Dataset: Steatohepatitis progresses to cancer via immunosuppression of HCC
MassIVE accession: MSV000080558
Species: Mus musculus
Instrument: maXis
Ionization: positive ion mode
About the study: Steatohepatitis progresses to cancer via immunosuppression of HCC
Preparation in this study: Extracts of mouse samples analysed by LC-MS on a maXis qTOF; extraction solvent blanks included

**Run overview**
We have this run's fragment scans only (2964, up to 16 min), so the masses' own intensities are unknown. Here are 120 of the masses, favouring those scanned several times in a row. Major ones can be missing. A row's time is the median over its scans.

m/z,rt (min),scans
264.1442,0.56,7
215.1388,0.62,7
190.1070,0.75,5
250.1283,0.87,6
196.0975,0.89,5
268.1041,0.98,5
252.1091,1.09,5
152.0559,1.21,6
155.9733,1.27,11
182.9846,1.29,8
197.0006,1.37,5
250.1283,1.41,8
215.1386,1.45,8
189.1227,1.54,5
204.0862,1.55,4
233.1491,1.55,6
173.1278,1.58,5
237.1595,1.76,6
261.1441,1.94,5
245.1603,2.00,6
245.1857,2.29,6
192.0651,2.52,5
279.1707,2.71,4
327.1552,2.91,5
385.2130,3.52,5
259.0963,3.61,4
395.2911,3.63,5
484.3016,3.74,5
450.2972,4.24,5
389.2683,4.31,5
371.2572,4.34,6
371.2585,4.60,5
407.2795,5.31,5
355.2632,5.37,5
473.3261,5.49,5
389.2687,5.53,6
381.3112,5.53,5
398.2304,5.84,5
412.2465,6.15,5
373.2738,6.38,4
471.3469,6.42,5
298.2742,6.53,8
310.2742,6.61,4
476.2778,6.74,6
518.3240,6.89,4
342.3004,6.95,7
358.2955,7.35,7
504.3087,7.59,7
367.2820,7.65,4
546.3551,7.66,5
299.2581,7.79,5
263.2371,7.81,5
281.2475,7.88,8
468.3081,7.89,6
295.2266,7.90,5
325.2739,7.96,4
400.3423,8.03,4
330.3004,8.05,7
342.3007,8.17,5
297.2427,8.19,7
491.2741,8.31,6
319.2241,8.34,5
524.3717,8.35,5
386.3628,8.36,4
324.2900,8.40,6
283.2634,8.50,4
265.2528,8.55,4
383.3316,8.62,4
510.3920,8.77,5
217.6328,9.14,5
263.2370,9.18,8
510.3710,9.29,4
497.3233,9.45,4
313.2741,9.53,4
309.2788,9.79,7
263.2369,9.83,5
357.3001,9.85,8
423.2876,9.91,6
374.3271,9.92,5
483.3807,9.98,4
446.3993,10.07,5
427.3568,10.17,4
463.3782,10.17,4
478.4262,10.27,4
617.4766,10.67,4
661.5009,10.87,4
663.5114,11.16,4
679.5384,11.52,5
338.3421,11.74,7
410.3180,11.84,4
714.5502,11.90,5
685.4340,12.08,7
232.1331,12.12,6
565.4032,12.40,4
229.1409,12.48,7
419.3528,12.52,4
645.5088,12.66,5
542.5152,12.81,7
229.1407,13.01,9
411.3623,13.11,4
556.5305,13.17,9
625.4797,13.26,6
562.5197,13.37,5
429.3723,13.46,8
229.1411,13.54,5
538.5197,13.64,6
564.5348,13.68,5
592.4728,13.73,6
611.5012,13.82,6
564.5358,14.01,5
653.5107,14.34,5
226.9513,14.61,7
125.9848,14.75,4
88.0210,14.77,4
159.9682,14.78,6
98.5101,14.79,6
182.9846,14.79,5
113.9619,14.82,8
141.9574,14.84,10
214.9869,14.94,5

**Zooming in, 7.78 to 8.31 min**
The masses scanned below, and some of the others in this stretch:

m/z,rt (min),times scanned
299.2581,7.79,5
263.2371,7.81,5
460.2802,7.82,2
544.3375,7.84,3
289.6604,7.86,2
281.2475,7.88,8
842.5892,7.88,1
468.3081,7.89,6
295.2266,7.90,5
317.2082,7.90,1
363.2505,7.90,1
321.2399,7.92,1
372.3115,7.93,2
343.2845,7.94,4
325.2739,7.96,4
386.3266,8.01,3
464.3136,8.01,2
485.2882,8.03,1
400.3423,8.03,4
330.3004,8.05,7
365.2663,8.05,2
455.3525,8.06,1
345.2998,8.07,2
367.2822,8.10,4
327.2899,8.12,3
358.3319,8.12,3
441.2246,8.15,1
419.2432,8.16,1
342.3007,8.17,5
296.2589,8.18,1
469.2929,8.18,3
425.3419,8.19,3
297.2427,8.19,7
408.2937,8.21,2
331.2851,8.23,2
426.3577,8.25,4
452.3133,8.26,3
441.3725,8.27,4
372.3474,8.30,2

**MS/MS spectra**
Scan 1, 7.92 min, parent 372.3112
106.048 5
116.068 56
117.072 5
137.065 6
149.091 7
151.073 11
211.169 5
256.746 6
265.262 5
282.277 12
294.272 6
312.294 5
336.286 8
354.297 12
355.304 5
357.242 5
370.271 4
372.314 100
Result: Small ions: 149.091 C5H13N2O3+.

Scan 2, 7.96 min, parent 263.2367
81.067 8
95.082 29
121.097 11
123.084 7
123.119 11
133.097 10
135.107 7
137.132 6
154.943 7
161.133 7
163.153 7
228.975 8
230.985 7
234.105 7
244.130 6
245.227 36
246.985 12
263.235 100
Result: Composition C18H31O+; not identified further.

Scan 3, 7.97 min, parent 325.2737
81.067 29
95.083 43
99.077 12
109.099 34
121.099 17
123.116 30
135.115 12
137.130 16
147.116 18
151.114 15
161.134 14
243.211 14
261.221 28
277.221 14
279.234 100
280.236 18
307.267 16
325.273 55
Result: Composition C20H37O3+; not identified further. This scan alone may not settle the call.

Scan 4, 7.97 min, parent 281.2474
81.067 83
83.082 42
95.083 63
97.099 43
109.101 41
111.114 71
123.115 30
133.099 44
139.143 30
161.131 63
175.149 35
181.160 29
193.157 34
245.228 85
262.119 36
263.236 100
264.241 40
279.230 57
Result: Composition C18H33O2+; not identified further. Much of the strong signal is not assigned to this ion.

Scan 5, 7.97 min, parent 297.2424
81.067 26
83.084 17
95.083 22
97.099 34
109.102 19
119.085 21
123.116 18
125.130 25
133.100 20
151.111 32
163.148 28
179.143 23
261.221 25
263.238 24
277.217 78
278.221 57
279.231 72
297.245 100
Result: Losses from the precursor: H2O to 279.231, 2 H2O to 261.221. Small ions: 163.148 C12H19+, 151.111 C10H15O+, 123.116 C9H15+, 109.102 C8H13+.

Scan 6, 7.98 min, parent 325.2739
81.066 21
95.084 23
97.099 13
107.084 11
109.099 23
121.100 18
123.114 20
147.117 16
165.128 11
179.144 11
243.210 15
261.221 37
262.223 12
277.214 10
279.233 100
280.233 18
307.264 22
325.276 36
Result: Composition C20H37O3+; not identified further.

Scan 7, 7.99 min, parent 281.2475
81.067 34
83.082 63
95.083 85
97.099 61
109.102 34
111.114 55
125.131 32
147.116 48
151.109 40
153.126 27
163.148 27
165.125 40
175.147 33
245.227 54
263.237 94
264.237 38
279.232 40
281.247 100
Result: Composition C18H33O2+; not identified further. This scan alone may not settle the call.

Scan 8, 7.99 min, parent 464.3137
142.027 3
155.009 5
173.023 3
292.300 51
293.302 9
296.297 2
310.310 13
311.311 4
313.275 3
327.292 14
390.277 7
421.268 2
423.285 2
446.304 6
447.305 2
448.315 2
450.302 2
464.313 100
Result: Tentatively the lipid LPE O-18:2 (C23H46NO6P, [M+H]+).
Fragment ions:
  155.009 C3H8O5P+
  292.300 C20H38N+
  310.310 C20H40NO+
  390.277 C20H41NO4P+
  423.285 C21H44O6P+
  446.304 C23H45NO5P+

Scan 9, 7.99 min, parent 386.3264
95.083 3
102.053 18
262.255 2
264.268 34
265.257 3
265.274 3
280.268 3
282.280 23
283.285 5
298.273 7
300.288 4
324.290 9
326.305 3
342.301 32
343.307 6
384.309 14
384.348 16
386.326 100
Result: Composition C22H44NO4+; not identified further.
Fragment ions:
  264.268 C18H34N+
  282.280 C18H36NO+
  298.273 C18H36NO2+
  300.288 C18H38NO2+
  324.290 C20H38NO2+
  326.305 C20H40NO2+
  342.301 C20H40NO3+
  386.326 precursor

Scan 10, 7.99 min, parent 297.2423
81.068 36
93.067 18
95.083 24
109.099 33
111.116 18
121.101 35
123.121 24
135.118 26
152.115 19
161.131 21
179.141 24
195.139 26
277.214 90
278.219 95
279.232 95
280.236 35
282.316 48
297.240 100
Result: Small ions: 121.101 C9H13+.

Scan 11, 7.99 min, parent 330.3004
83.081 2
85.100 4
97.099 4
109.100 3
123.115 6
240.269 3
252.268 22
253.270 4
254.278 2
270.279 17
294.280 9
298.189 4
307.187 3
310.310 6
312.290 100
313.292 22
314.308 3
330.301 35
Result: Likely formula C19H39NO3 ([M+H]+, ion C19H40NO3+). This scan alone may not settle the call.
Fragment ions:
  252.268 C17H34N+
  270.279 C17H36NO+
  294.280 C19H36NO+
  312.290 C19H38NO2+
  330.301 precursor

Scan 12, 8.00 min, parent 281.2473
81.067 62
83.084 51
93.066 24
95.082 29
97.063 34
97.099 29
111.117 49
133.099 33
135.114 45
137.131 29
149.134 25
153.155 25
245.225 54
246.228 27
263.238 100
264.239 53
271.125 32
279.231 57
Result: Composition C18H33O2+; not identified further. Much of the strong signal is not assigned to this ion.

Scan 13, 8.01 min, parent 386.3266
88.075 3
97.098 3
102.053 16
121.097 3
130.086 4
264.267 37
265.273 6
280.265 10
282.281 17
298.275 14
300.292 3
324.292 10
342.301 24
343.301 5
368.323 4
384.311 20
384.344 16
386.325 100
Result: Ion formula probably C22H44NO4+. This scan alone may not settle the call.

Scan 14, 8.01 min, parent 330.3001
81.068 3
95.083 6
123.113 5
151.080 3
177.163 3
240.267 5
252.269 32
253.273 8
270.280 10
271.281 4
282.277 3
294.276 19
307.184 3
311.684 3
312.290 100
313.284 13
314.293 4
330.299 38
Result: Composition C19H40NO3+; not identified further. This scan alone may not settle the call.
Fragment ions:
  240.267 C16H34N+
  252.269 C17H34N+
  312.290 C19H38NO2+
  330.299 precursor

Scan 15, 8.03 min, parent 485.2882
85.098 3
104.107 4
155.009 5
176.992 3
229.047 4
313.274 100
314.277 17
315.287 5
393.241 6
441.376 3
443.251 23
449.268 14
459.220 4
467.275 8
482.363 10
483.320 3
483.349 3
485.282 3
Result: Probably LPG 16:0, C22H45O9P, as [M+H]+.
Fragment ions:
  155.009 C3H8O5P+
  229.047 C6H14O7P+
  313.274 C19H37O3+
  393.241 C19H38O6P+
  467.275 C22H44O8P+
  485.282 precursor

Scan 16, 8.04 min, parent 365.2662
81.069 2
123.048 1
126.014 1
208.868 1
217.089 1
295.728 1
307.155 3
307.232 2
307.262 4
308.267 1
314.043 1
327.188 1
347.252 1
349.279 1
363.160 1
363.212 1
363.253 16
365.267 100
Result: Composition C20H38NaO4+; not identified further. This ion alone may not settle the call.

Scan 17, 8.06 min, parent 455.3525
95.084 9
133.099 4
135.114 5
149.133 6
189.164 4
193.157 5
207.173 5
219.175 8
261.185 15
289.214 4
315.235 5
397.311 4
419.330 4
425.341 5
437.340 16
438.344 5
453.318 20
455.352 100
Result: Likely formula C30H46O3 ([M+H]+, ion C30H47O3+).
Fragment ions:
  189.164 C14H21+
  219.175 C15H23O+
  261.185 C17H25O2+
  289.214 C19H29O2+
  397.311 C27H41O2+
  419.330 C30H43O+
  425.341 C29H45O2+
  437.340 C30H45O2+
  455.352 precursor

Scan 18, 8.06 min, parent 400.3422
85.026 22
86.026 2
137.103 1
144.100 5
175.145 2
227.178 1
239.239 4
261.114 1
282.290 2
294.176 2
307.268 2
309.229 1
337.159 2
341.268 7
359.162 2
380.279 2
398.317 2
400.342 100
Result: Composition C23H46NO4+; not identified further.

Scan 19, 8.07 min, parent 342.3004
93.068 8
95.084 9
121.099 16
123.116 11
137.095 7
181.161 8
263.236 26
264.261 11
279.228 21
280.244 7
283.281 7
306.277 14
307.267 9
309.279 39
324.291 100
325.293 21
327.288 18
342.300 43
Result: Composition C20H40NO3+; not identified further. This scan alone may not settle the call.

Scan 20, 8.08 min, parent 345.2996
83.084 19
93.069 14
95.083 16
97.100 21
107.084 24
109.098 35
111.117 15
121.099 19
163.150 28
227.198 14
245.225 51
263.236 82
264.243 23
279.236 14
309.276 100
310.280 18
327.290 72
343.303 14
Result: Composition C20H41O4+; not identified further. This scan alone may not settle the call.

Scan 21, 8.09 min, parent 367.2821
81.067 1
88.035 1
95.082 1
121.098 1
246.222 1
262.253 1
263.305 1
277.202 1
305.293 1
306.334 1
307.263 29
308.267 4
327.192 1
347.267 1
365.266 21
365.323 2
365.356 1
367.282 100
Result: Ion formula probably C20H40NaO4+.
Fragment ions:
  307.263 C20H35O2+
  367.282 precursor

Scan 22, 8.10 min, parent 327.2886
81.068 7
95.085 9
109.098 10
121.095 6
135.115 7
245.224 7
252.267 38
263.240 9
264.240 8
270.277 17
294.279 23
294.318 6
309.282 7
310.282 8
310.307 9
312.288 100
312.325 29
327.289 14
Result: Composition C20H39O3+; not identified further. This ion alone may not settle the call. Much of the strong signal is not assigned to this ion.

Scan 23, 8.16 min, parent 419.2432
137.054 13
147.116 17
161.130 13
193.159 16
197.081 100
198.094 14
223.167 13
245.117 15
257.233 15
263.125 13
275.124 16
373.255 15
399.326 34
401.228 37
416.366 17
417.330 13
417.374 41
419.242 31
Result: Ion formula probably C24H35O6+.

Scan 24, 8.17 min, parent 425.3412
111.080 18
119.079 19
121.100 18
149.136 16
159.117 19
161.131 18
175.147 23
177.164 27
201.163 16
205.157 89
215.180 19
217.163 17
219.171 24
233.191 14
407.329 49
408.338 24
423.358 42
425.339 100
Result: Composition C29H45O2+; not identified further.

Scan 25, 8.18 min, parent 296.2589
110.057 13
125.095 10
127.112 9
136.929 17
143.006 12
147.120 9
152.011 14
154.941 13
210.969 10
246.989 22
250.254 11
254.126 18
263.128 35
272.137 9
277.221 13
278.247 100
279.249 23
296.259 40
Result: Composition C18H34NO2+; not identified further. Much of the strong signal is not assigned to this ion.

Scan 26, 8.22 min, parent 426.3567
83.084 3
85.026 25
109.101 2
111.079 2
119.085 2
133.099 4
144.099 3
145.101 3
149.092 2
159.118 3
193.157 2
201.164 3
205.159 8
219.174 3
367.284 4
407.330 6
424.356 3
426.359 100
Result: Composition C25H48NO4+; not identified further. This scan alone may not settle the call.

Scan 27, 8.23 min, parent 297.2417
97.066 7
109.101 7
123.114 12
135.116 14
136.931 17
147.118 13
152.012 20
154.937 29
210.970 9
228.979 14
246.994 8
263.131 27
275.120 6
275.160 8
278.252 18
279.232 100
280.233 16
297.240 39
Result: Composition C18H33O3+; not identified further.

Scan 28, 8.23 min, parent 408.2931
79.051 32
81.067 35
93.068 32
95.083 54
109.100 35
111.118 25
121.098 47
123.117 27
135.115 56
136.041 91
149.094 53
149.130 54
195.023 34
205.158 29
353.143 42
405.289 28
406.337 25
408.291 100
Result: Composition C24H42NO2S+; not identified further. This scan alone may not settle the call. Much of the strong signal is not assigned to this ion.

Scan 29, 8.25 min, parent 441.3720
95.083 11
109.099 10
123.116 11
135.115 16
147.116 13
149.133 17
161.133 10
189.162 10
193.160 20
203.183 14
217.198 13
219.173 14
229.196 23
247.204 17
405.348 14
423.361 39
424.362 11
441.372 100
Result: Composition C30H49O2+; not identified further. This scan alone may not settle the call.

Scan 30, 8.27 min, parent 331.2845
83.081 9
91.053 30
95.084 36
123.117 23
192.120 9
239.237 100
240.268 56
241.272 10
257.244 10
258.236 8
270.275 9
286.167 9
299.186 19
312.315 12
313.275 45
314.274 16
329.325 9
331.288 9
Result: Composition C19H39O4+; not identified further.

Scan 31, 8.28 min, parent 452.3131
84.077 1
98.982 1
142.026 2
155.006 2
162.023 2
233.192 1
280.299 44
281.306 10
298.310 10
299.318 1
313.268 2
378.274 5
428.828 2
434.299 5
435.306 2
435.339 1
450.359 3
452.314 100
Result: Tentatively the lipid LPE O-17:1 (C22H46NO6P, [M+H]+).
Fragment ions:
  142.026 C2H9NO4P+
  280.299 C19H38N+
  298.310 C19H40NO+
  378.274 C19H41NO4P+
  452.314 precursor

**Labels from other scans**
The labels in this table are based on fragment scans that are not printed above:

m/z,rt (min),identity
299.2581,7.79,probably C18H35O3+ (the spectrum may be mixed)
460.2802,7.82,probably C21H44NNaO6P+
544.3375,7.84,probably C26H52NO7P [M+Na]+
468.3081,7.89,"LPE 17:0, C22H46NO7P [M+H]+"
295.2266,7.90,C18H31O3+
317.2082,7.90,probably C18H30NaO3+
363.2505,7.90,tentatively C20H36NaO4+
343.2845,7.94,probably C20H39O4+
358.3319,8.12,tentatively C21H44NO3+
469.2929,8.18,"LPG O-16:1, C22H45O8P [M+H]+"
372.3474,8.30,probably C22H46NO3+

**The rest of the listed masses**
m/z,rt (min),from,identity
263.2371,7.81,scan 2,probably C18H31O+
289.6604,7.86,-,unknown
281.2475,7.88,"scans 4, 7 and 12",probably C18H33O2+ (the spectrum may be mixed)
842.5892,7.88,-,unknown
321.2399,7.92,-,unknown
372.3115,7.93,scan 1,unknown
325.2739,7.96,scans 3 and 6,probably C20H37O3+
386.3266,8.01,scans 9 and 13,C22H44NO4+
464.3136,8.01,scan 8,"tentatively LPE O-18:2, C23H46NO6P [M+H]+"
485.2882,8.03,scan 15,"likely LPG 16:0, C22H45O9P [M+H]+"
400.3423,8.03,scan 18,probably C23H46NO4+
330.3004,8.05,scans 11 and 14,probably C19H39NO3 [M+H]+
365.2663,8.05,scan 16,probably C20H38NaO4+
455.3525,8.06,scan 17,probably C30H46O3 [M+H]+
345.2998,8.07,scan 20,probably C20H41O4+
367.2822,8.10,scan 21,tentatively C20H40NaO4+
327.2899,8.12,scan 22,probably C20H39O3+ (the spectrum may be mixed)
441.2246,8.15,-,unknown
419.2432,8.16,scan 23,tentatively C24H35O6+
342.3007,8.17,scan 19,probably C20H40NO3+
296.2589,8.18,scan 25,probably C18H34NO2+ (the spectrum may be mixed)
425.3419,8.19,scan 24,probably C29H45O2+
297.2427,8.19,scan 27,probably C18H33O3+
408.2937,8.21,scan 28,probably C24H42NO2S+ (the spectrum may be mixed)
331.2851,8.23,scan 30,probably C19H39O4+
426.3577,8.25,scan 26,probably C25H48NO4+
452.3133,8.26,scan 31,"tentatively LPE O-17:1, C22H46NO6P [M+H]+"
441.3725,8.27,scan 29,probably C30H49O2+